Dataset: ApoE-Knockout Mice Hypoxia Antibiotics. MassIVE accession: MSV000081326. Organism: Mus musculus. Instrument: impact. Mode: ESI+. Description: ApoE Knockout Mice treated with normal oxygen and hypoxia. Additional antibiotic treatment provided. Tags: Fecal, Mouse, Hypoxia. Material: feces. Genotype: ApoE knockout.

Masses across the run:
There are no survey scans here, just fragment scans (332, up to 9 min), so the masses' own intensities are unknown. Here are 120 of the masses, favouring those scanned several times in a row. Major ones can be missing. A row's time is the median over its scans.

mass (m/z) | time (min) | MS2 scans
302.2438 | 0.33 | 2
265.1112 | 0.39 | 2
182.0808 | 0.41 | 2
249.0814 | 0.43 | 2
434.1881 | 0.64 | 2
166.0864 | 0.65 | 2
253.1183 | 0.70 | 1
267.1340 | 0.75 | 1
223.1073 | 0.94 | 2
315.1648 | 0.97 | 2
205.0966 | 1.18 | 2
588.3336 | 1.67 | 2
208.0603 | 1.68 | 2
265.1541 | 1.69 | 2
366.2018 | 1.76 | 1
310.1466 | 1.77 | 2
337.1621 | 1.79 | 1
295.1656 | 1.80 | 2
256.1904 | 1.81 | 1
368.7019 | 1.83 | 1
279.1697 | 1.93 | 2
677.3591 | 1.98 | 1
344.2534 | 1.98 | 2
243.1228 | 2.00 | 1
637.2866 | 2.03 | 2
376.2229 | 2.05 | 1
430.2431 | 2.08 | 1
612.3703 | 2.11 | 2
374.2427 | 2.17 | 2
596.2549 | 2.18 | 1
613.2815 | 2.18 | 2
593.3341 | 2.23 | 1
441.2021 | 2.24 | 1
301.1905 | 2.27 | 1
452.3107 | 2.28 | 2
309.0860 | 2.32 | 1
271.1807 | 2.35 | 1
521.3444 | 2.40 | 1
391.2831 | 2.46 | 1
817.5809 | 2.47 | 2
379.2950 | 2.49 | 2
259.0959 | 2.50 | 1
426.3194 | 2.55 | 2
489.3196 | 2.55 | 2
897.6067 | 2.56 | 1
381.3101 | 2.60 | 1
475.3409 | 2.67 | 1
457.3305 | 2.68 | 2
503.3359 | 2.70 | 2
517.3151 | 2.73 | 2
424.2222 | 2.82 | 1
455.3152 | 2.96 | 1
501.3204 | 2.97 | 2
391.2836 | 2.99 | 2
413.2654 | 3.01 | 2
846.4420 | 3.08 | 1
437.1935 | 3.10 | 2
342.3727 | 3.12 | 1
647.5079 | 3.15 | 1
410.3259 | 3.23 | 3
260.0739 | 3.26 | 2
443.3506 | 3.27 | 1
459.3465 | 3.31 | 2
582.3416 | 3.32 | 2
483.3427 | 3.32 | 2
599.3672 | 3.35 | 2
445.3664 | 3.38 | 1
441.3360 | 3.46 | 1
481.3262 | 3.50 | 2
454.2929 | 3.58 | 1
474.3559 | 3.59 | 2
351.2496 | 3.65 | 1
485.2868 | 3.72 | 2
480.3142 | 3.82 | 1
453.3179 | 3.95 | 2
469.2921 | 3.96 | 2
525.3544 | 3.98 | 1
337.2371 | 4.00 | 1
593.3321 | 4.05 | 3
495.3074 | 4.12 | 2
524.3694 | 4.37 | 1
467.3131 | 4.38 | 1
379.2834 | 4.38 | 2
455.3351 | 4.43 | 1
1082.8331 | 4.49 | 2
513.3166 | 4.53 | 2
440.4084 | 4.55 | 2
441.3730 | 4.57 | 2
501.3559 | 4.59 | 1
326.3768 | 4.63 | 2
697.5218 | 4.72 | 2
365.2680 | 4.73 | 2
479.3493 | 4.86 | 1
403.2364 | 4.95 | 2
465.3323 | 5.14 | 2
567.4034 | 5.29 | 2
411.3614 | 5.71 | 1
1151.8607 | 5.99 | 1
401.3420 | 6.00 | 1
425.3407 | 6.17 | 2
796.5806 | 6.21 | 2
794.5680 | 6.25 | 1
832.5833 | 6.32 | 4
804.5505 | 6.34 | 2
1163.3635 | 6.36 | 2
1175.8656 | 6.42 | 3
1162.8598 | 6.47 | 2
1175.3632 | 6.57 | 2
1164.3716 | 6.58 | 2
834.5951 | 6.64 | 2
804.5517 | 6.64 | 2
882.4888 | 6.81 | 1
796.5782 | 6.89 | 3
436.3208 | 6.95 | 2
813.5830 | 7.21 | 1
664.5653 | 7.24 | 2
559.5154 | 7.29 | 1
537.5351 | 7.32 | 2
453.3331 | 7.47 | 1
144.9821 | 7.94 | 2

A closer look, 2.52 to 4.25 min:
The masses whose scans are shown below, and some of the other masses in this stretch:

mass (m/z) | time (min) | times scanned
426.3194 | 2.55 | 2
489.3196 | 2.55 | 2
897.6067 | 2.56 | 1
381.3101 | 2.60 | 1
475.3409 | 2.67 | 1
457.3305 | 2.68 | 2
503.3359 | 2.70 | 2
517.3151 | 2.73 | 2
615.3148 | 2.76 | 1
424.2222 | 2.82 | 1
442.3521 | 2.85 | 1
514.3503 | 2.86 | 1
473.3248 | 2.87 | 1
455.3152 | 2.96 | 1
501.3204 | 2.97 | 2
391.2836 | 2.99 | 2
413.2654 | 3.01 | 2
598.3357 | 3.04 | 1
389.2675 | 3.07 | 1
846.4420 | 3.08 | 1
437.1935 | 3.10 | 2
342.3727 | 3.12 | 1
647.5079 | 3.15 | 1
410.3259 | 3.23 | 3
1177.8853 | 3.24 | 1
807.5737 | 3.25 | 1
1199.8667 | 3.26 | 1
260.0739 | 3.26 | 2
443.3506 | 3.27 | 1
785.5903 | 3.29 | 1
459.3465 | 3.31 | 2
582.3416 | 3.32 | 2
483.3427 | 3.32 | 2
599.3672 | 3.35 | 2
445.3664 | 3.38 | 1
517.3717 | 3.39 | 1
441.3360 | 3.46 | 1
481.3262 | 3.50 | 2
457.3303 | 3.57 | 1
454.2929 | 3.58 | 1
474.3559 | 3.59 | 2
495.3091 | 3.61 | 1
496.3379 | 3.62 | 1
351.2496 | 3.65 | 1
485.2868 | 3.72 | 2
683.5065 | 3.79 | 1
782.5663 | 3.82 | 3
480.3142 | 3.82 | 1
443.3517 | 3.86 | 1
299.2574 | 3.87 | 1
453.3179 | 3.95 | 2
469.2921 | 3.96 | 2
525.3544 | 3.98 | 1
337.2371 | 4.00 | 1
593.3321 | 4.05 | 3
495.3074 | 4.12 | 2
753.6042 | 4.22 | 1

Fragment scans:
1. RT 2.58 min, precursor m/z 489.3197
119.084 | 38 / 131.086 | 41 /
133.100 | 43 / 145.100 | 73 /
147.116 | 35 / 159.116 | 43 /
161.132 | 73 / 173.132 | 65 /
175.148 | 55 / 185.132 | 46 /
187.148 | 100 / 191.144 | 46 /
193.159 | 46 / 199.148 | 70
Ion C29H45O6+, likely [M+H]+ of C29H44O6; structure open.
Peak formulas, by exact mass: m/z 199.148 C15H19+; m/z 187.148 C14H19+; m/z 185.132 C14H17+; m/z 175.148 C13H19+; m/z 173.132 C13H17+; m/z 161.132 C12H17+; m/z 159.116 C12H15+; m/z 147.116 C11H15+; m/z 145.100 C11H13+; m/z 133.100 C10H13+

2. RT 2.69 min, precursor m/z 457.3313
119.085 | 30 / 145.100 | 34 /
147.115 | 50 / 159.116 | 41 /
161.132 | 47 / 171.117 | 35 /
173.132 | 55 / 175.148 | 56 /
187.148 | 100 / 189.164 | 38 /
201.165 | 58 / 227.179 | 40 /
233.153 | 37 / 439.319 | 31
Ion C29H45O4+, likely [M+H]+ of C29H44O4; structure open.
Peak formulas, by exact mass: m/z 439.319 C29H43O3+; m/z 233.153 C15H21O2+; m/z 227.179 C17H23+; m/z 189.164 C14H21+; m/z 187.148 C14H19+; m/z 175.148 C13H19+; m/z 173.132 C13H17+; m/z 171.117 C13H15+; m/z 161.132 C12H17+; m/z 159.116 C12H15+; m/z 147.115 C11H15+; m/z 145.100 C11H13+; m/z 119.085 C9H11+
Possible structures for C29H44O4 [M+H]+ (probability): 30-Norhederagenin, C=C1CCC2(C(=O)O)CCC3(C)C(=CCC4C5(C)CCC(O)C(C)(CO)C5CCC43C)C2C1, p=17%; other, p=83%

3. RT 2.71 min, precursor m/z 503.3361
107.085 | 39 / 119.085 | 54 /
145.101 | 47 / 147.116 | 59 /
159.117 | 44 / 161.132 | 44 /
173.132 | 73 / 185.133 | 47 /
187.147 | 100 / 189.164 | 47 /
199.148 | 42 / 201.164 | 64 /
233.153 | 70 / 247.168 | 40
Tentative: ilexgeninA (C30H46O6, [M+H]+), CC1CCC2(C(=O)O)CCC3(C)C(=CCC4C5(C)CCC(O)C(C)(C(=O)O)C5CCC43C)C2C1(C)O, or a close isomer. Belongs to Prenol lipids.
Peak formulas, by exact mass: m/z 247.168 C16H23O2+; m/z 201.164 C15H21+; m/z 199.148 C15H19+; m/z 189.164 C14H21+; m/z 187.147 C14H19+; m/z 173.132 C13H17+; m/z 161.132 C12H17+; m/z 159.117 C12H15+; m/z 147.116 C11H15+; m/z 145.101 C11H13+; m/z 119.085 C9H11+; m/z 107.085 C8H11+

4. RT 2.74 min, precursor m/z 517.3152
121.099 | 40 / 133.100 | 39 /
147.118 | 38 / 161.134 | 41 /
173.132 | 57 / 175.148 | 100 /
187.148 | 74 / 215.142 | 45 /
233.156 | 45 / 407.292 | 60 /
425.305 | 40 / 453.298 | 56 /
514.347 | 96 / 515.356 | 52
Ion C30H45O7+, likely [M+H]+ of C30H44O7; structure open.
Peak formulas, by exact mass: m/z 453.298 C29H41O4+; m/z 425.305 C28H41O3+; m/z 407.292 C28H39O2+; m/z 215.142 C15H19O+; m/z 187.148 C14H19+; m/z 175.148 C13H19+; m/z 173.132 C13H17+; m/z 133.100 C10H13+

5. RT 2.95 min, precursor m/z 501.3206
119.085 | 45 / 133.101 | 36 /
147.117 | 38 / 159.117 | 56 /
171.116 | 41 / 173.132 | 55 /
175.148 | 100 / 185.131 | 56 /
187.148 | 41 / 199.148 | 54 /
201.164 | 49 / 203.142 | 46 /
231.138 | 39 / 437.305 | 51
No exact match. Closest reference: ilexgeninA, CC1CCC2(C(=O)O)CCC3(C)C(=CCC4C5(C)CCC(O)C(C)(C(=O)O)C5CCC43C)C2C1(C)O ([M+H]+ 503.3367), shifted by -2.0157 (-H2). So [M+H]+ of C30H44O6. Treat the relationship as a lead only.
Peak formulas, by exact mass: m/z 437.305 C29H41O3+; m/z 199.148 C15H19+; m/z 187.148 C14H19+; m/z 185.131 C14H17+; m/z 175.148 C13H19+; m/z 173.132 C13H17+; m/z 171.116 C13H15+; m/z 159.117 C12H15+; m/z 147.117 C11H15+; m/z 133.101 C10H13+; m/z 119.085 C9H11+

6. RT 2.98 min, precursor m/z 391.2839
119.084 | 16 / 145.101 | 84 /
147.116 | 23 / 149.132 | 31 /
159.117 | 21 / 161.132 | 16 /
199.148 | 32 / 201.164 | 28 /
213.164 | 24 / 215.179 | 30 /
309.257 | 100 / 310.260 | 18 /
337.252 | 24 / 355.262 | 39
C24H38O4, seen as [M+H]+. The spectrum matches 12-Ketolithocholic acid, CC(CCC(=O)O)C1CCC2C3CCC4CC(O)CCC4(C)C3CC(=O)C12C (MSI level 2). (Lipids and lipid-like molecules / Steroids and steroid derivatives).
Peak formulas, by exact mass: m/z 355.262 C24H35O2+; m/z 337.252 C24H33O+; m/z 309.257 C23H33+; m/z 215.179 C16H23+; m/z 201.164 C15H21+; m/z 199.148 C15H19+; m/z 161.132 C12H17+; m/z 159.117 C12H15+; m/z 149.132 C11H17+; m/z 147.116 C11H15+; m/z 145.101 C11H13+; m/z 119.084 C9H11+

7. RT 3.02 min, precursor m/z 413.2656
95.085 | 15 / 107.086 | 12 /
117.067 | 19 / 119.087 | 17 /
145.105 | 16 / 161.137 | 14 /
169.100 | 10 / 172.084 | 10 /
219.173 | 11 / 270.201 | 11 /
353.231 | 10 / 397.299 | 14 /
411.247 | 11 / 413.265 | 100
Comes out with scan 6, and the two masses fit one molecule, C24H38O4, as [M+H]+ there and [M+Na]+ here. The ion is then C24H38NaO4+.

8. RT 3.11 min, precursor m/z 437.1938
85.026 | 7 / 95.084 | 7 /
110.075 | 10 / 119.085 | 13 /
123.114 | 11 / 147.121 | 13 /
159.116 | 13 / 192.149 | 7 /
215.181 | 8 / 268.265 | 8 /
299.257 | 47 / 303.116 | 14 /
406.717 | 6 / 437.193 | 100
Low-mass fragments fit 159.116 C12H15+, 119.085 C9H11+.

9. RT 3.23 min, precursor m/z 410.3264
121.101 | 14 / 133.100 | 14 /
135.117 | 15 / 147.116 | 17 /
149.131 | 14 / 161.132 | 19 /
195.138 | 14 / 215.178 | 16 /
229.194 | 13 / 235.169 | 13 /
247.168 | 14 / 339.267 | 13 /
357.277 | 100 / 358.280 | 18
Formula C24H40O4, ion [M+NH4]+. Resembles Deoxycholic acid (C(CC(=O)O)C(C)C1CCC2C3CCC4CC(O)CCC4(C)C3CC(O)C12C) but not peak for peak; possibly an isomer. Ambiguous: ChenoDeoxyCholic acid (CC(CCC(=O)O)C1CCC2C3C(O)CC4CC(O)CCC4(C)C3CCC12C) fits too. Belongs to Lipids and lipid-like molecules / Steroids and steroid derivatives.
Peak formulas, by exact mass: m/z 357.277 C24H37O2+; m/z 235.169 C15H23O2+; m/z 215.178 C16H23+; m/z 195.138 C12H19O2+; m/z 161.132 C12H17+; m/z 149.131 C11H17+; m/z 147.116 C11H15+; m/z 135.117 C10H15+; m/z 133.100 C10H13+; m/z 121.101 C9H13+

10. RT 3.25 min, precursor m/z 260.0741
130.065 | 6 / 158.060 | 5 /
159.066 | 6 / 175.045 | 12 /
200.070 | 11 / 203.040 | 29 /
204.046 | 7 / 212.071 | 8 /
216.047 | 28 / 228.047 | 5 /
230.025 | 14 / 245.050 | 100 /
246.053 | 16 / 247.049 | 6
Ion C14H14NO2S+, likely [M+H]+ of C14H13NO2S; structure open.
Peak formulas, by exact mass: m/z 245.050 C13H11NO2S+•; m/z 230.025 C12H8NO2S+; m/z 228.047 C13H10NOS+; m/z 216.047 C12H10NOS+; m/z 212.071 C13H10NO2+; m/z 203.040 C11H9NOS+•; m/z 200.070 C12H10NO2+; m/z 175.045 C10H9NS+•; m/z 158.060 C10H8NO+; m/z 130.065 C9H8N+

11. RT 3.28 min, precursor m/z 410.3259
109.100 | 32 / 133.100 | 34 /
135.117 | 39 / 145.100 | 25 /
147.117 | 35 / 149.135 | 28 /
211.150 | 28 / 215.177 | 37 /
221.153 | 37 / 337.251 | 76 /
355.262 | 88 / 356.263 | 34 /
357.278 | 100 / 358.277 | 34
[M+NH4]+ of C24H40O4; probably Deoxycholic acid, CC(CCC(=O)O)C1CCC2C3CCC4CC(O)CCC4(C)C3CC(O)C12C or a near isomer. Some main peaks are unassigned, so the spectrum may be mixed.

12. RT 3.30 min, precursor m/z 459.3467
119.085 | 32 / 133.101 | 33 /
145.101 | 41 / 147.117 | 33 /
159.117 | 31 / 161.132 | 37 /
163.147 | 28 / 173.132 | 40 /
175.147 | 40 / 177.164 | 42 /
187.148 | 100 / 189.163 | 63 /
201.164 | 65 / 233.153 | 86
Ion C29H47O4+, likely [M+H]+ of C29H46O4; structure open. Likely class: Prenol lipids.
Peak formulas, by exact mass: m/z 233.153 C15H21O2+; m/z 201.164 C15H21+; m/z 189.163 C14H21+; m/z 187.148 C14H19+; m/z 177.164 C13H21+; m/z 175.147 C13H19+; m/z 173.132 C13H17+; m/z 163.147 C12H19+; m/z 161.132 C12H17+; m/z 159.117 C12H15+; m/z 147.117 C11H15+; m/z 145.101 C11H13+; m/z 133.101 C10H13+; m/z 119.085 C9H11+

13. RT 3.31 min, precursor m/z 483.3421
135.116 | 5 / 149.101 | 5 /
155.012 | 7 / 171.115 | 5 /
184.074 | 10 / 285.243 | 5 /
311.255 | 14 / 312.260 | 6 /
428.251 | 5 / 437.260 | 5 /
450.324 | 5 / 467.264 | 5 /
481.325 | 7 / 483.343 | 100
Low-mass fragments fit 135.116 C10H15+. Formula candidates: C26H47N2O6+ 0.10.

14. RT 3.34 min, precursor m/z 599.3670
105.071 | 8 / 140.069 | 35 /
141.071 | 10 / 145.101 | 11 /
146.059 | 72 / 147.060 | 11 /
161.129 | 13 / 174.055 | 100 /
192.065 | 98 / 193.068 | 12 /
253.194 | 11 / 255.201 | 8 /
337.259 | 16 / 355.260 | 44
Ion formula probably C34H51N2O7+. Another ion of the same compound would help confirm this.
Peak formulas, by exact mass: m/z 355.260 C24H35O2+; m/z 337.259 C20H35NO3+•; m/z 253.194 C19H25+; m/z 192.065 C10H10NO3+; m/z 174.055 C10H8NO2+; m/z 146.059 C9H8NO+; m/z 145.101 C11H13+; m/z 140.069 C7H10NO2+

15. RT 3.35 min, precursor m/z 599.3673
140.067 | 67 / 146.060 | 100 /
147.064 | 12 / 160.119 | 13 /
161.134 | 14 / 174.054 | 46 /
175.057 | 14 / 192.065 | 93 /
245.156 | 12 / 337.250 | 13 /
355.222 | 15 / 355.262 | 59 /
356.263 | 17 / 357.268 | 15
Ion formula C34H51N2O7+; adduct and structure open. Another ion of the same compound would help confirm this.
Peak formulas, by exact mass: m/z 355.262 C24H35O2+; m/z 355.222 C18H31N2O5+; m/z 337.250 C24H33O+; m/z 192.065 C10H10NO3+; m/z 174.054 C10H8NO2+; m/z 146.060 C9H8NO+

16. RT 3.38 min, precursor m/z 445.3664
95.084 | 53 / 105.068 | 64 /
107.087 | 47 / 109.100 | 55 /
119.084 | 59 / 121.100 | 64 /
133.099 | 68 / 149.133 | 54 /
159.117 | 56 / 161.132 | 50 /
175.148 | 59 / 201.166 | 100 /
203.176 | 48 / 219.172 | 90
Ion formula C29H49O3+; adduct and structure open.
Peak formulas, by exact mass: m/z 219.172 C15H23O+; m/z 175.148 C13H19+; m/z 161.132 C12H17+; m/z 159.117 C12H15+; m/z 121.100 C9H13+; m/z 119.084 C9H11+; m/z 109.100 C8H13+; m/z 105.068 C8H9+

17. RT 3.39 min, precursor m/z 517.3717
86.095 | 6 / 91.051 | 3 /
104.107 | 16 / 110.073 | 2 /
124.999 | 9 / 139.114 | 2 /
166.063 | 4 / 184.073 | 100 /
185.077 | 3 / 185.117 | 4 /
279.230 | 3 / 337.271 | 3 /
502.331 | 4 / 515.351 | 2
Low-mass fragments fit 104.107 C5H14NO+, 86.095 C5H12N+.

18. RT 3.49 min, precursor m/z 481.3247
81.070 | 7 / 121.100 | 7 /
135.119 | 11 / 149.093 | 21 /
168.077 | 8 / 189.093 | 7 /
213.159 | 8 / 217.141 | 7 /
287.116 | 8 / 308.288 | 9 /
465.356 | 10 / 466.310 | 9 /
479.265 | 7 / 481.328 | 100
Ion formula probably C29H46NaO4+. Another ion of the same compound would help confirm this.

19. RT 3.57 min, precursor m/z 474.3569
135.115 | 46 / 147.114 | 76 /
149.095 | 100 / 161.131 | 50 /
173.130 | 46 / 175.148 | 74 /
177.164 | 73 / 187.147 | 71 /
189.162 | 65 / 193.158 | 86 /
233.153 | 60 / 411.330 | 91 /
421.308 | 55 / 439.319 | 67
Ion C29H48NO4+, likely [M+NH4]+ of C29H44O4; structure open.
Peak formulas, by exact mass: m/z 439.319 C29H43O3+; m/z 421.308 C29H41O2+; m/z 233.153 C15H21O2+; m/z 193.158 C13H21O+; m/z 189.162 C14H21+; m/z 187.147 C14H19+; m/z 177.164 C13H21+; m/z 175.148 C13H19+; m/z 161.131 C12H17+; m/z 149.095 C10H13O+; m/z 135.115 C10H15+
Possible structures for C29H44O4 [M+NH4]+ (probability): CC(C)=CCCC1=C2C(CC3(C)C2CC(O)C2C4(C)CCC(O)C(C)C4CCC23C)OC1=O, p=6%; 30-Norhederagenin, C=C1CCC2(C(=O)O)CCC3(C)C(=CCC4C5(C)CCC(O)C(C)(CO)C5CCC43C)C2C1, p=3%; CC1CCCC2(C(=O)O)CCC3(C)C(=CCC4C5(C)CC(=O)C(O)C(C)(C)C5CCC43C)C12, p=3%; other, p=88%

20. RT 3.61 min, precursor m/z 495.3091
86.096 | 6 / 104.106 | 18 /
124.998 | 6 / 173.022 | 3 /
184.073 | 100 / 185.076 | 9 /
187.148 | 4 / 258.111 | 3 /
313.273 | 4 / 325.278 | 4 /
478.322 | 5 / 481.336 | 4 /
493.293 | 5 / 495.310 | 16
Low-mass fragments fit 104.106 C5H14NO+, 86.096 C5H12N+.

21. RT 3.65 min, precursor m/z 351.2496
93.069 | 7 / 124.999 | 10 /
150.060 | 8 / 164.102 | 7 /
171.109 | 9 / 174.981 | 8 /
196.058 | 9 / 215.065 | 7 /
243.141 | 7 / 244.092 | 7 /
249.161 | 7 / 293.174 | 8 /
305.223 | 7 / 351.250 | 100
Ion formula C19H36NaO4+; adduct and structure open. Another ion of the same compound would help confirm this.

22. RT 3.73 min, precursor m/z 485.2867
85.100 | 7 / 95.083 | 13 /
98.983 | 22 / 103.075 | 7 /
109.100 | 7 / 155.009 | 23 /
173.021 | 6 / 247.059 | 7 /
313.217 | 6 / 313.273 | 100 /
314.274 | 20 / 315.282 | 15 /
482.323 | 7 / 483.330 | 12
Probably LPG 16:0, C22H45O9P, as [M+H]+.
Peak formulas, by exact mass: m/z 313.273 C19H37O3+; m/z 173.021 C3H10O6P+; m/z 155.009 C3H8O5P+; m/z 103.075 C5H11O2+; m/z 98.983 H4O4P+

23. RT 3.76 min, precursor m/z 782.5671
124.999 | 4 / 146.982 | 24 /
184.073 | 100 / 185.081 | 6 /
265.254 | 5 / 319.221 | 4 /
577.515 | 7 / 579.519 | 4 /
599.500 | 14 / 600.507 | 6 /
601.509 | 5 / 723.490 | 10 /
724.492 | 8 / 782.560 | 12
Ion formula C42H82NNaO8P+; adduct and structure open. Likely class: Glycerophospholipids.
Peak formulas, by exact mass: m/z 782.560 C42H82NNaO8P+ (precursor); m/z 723.490 C39H73NaO8P+; m/z 319.221 C18H32NaO3+; m/z 185.081 C9H13O4+; m/z 146.982 C2H5NaO4P+

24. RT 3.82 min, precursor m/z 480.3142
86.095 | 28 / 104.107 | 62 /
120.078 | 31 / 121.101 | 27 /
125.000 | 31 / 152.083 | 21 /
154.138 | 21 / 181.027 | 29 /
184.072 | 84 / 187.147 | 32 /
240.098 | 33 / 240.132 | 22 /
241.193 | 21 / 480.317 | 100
Low-mass fragments fit 121.101 C9H13+, 104.107 C5H14NO+.

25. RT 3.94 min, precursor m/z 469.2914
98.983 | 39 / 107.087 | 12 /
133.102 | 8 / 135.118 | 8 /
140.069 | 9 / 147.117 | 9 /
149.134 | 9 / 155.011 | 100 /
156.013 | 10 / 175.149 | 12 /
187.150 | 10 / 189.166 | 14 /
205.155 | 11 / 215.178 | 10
Ion formula probably C27H42NaO5+.
Peak formulas, by exact mass: m/z 215.178 C16H23+; m/z 205.155 C12H22NaO+; m/z 147.117 C11H15+

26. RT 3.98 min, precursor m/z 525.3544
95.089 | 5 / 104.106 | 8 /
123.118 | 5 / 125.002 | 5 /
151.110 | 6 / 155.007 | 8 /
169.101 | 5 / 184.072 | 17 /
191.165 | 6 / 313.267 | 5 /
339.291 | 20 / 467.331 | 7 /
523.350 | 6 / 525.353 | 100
Low-mass fragments fit 169.101 C13H13+, 104.106 C5H14NO+.

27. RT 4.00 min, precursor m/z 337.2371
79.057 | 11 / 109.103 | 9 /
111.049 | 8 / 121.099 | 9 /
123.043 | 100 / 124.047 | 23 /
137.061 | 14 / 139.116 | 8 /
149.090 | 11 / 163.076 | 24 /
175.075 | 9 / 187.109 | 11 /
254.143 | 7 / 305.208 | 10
Ion C20H33O4+, likely [M+H]+ of C20H32O4; structure open.
Peak formulas, by exact mass: m/z 305.208 C19H29O3+; m/z 175.075 C11H11O2+; m/z 123.043 C7H7O2+

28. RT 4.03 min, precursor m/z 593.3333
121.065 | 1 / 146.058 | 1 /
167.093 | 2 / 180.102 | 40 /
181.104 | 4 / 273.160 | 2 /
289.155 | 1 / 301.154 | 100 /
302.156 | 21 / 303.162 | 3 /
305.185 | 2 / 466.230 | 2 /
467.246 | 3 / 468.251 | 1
Ion C33H45N4O6+, likely [M+H]+ of C33H44N4O6; structure open. Likely class: Tetrapyrroles and derivatives.
Peak formulas, by exact mass: m/z 301.154 C17H21N2O3+; m/z 180.102 C10H14NO2+
Possible structures for C33H44N4O6 [M+H]+ (probability): Urobilinogen, CCC1=C(C)C(Cc2[nH]c(Cc3[nH]c(CC4NC(=O)C(C)=C4CC)c(C)c3CCC(=O)O)c(CCC(=O)O)c2C)NC1=O, p=45%; other, p=55%

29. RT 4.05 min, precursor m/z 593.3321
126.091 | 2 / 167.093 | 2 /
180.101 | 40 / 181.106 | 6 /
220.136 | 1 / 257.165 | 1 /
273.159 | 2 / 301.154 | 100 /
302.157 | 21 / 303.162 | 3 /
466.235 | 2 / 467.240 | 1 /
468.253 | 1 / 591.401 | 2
Ion formula C33H45N4O6+; adduct and structure open. Likely class: Tetrapyrroles and derivatives.
Peak formulas, by exact mass: m/z 301.154 C17H21N2O3+; m/z 180.101 C10H14NO2+

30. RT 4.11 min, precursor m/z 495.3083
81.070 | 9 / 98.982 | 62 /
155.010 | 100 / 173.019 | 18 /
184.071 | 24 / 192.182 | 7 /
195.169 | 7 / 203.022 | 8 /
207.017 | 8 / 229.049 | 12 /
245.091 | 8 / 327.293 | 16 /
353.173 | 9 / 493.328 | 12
Tentatively the lipid LPG O-18:2 (C24H47O8P, [M+H]+).

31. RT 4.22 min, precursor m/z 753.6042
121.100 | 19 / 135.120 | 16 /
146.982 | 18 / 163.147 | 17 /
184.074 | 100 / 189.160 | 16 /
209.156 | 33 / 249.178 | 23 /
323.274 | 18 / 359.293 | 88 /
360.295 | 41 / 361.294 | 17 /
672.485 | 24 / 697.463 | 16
Not annotated.

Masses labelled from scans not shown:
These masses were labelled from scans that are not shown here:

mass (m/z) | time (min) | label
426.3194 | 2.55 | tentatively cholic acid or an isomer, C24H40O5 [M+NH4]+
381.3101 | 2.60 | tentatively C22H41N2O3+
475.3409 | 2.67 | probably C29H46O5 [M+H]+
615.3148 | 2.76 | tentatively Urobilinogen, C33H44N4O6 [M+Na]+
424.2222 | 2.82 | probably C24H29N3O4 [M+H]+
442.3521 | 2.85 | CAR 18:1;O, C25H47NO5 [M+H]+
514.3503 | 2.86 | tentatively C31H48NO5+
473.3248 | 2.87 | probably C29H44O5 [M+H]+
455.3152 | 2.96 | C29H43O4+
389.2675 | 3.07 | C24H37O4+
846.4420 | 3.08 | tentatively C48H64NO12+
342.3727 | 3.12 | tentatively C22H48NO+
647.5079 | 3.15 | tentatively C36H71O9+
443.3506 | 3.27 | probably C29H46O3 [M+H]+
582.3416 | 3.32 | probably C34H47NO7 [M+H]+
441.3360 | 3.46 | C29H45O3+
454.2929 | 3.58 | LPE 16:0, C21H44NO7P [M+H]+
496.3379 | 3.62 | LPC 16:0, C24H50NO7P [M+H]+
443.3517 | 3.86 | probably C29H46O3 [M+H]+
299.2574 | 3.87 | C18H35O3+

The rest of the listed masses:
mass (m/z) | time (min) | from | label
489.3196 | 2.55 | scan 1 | probably C29H44O6 [M+H]+
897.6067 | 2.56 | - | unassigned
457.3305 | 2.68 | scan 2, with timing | probably [M+H-H2O]+ of the molecule that gives 475.3409 (C29H46O5)
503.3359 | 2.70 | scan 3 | tentatively ilexgeninA or an isomer, C30H46O6 [M+H]+
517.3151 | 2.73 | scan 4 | probably C30H44O7 [M+H]+
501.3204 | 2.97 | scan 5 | probably C30H44O6 [M+H]+
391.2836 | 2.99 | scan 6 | putatively 12-Ketolithocholic acid, C24H38O4 [M+H]+
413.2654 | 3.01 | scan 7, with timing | probably [M+Na]+ of the molecule that gives 391.2836 (putatively 12-Ketolithocholic acid)
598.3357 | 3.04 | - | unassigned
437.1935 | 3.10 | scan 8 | unassigned
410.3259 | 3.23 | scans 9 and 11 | likely Deoxycholic acid or an isomer, C24H40O4 [M+NH4]+ (the spectrum may be mixed)
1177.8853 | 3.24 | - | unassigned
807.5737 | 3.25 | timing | probably [2M+Na]+ of the molecule that gives 410.3259 (likely Deoxycholic acid or an isomer)
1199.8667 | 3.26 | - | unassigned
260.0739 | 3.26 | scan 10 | probably C14H13NO2S [M+H]+
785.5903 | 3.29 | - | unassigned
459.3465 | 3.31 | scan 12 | probably C29H46O4 [M+H]+
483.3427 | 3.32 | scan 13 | unassigned
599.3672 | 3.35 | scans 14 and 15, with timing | probably [M+NH4]+ of the molecule that gives 582.3416 (C34H47NO7)
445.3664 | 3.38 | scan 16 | C29H49O3+
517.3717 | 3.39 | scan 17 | unassigned
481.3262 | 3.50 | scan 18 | tentatively C29H46NaO4+
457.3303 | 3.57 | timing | probably [M+H]+ of the molecule that gives 474.3559 (C29H44O4)
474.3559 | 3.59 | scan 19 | probably C29H44O4 [M+NH4]+
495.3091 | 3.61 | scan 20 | unassigned
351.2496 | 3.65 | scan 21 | probably C19H36NaO4+
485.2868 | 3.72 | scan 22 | likely LPG 16:0, C22H45O9P [M+H]+
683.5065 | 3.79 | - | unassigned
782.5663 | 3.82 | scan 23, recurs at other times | C42H82NNaO8P+ (perhaps background, or a peak's tail)
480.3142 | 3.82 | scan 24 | unassigned
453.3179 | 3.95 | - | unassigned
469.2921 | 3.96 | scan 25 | tentatively C27H42NaO5+
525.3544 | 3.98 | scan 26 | unassigned
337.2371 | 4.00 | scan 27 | probably C20H32O4 [M+H]+
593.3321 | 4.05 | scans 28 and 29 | probably C33H44N4O6 [M+H]+
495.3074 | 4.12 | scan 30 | tentatively LPG O-18:2, C24H47O8P [M+H]+
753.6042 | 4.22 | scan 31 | unassigned

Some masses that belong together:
- At 2.67 min, 2 masses probably come from one molecule, C29H46O5: 475.3409 [M+H]+ and 457.3305 [M+H-H2O]+.
- At 2.99 min, 2 masses probably come from one molecule, putatively 12-Ketolithocholic acid (C24H38O4): 391.2836 [M+H]+ and 413.2654 [M+Na]+.
- At 3.23 min, 2 masses probably come from one molecule, likely Deoxycholic acid or an isomer (C24H40O4): 410.3259 [M+NH4]+ and 807.5737 [2M+Na]+.
- At 3.32 min, 2 masses probably come from one molecule, C34H47NO7: 582.3416 [M+H]+ and 599.3672 [M+NH4]+.
- At 3.59 min, 2 masses probably come from one molecule, C29H44O4: 474.3559 [M+NH4]+ and 457.3303 [M+H]+.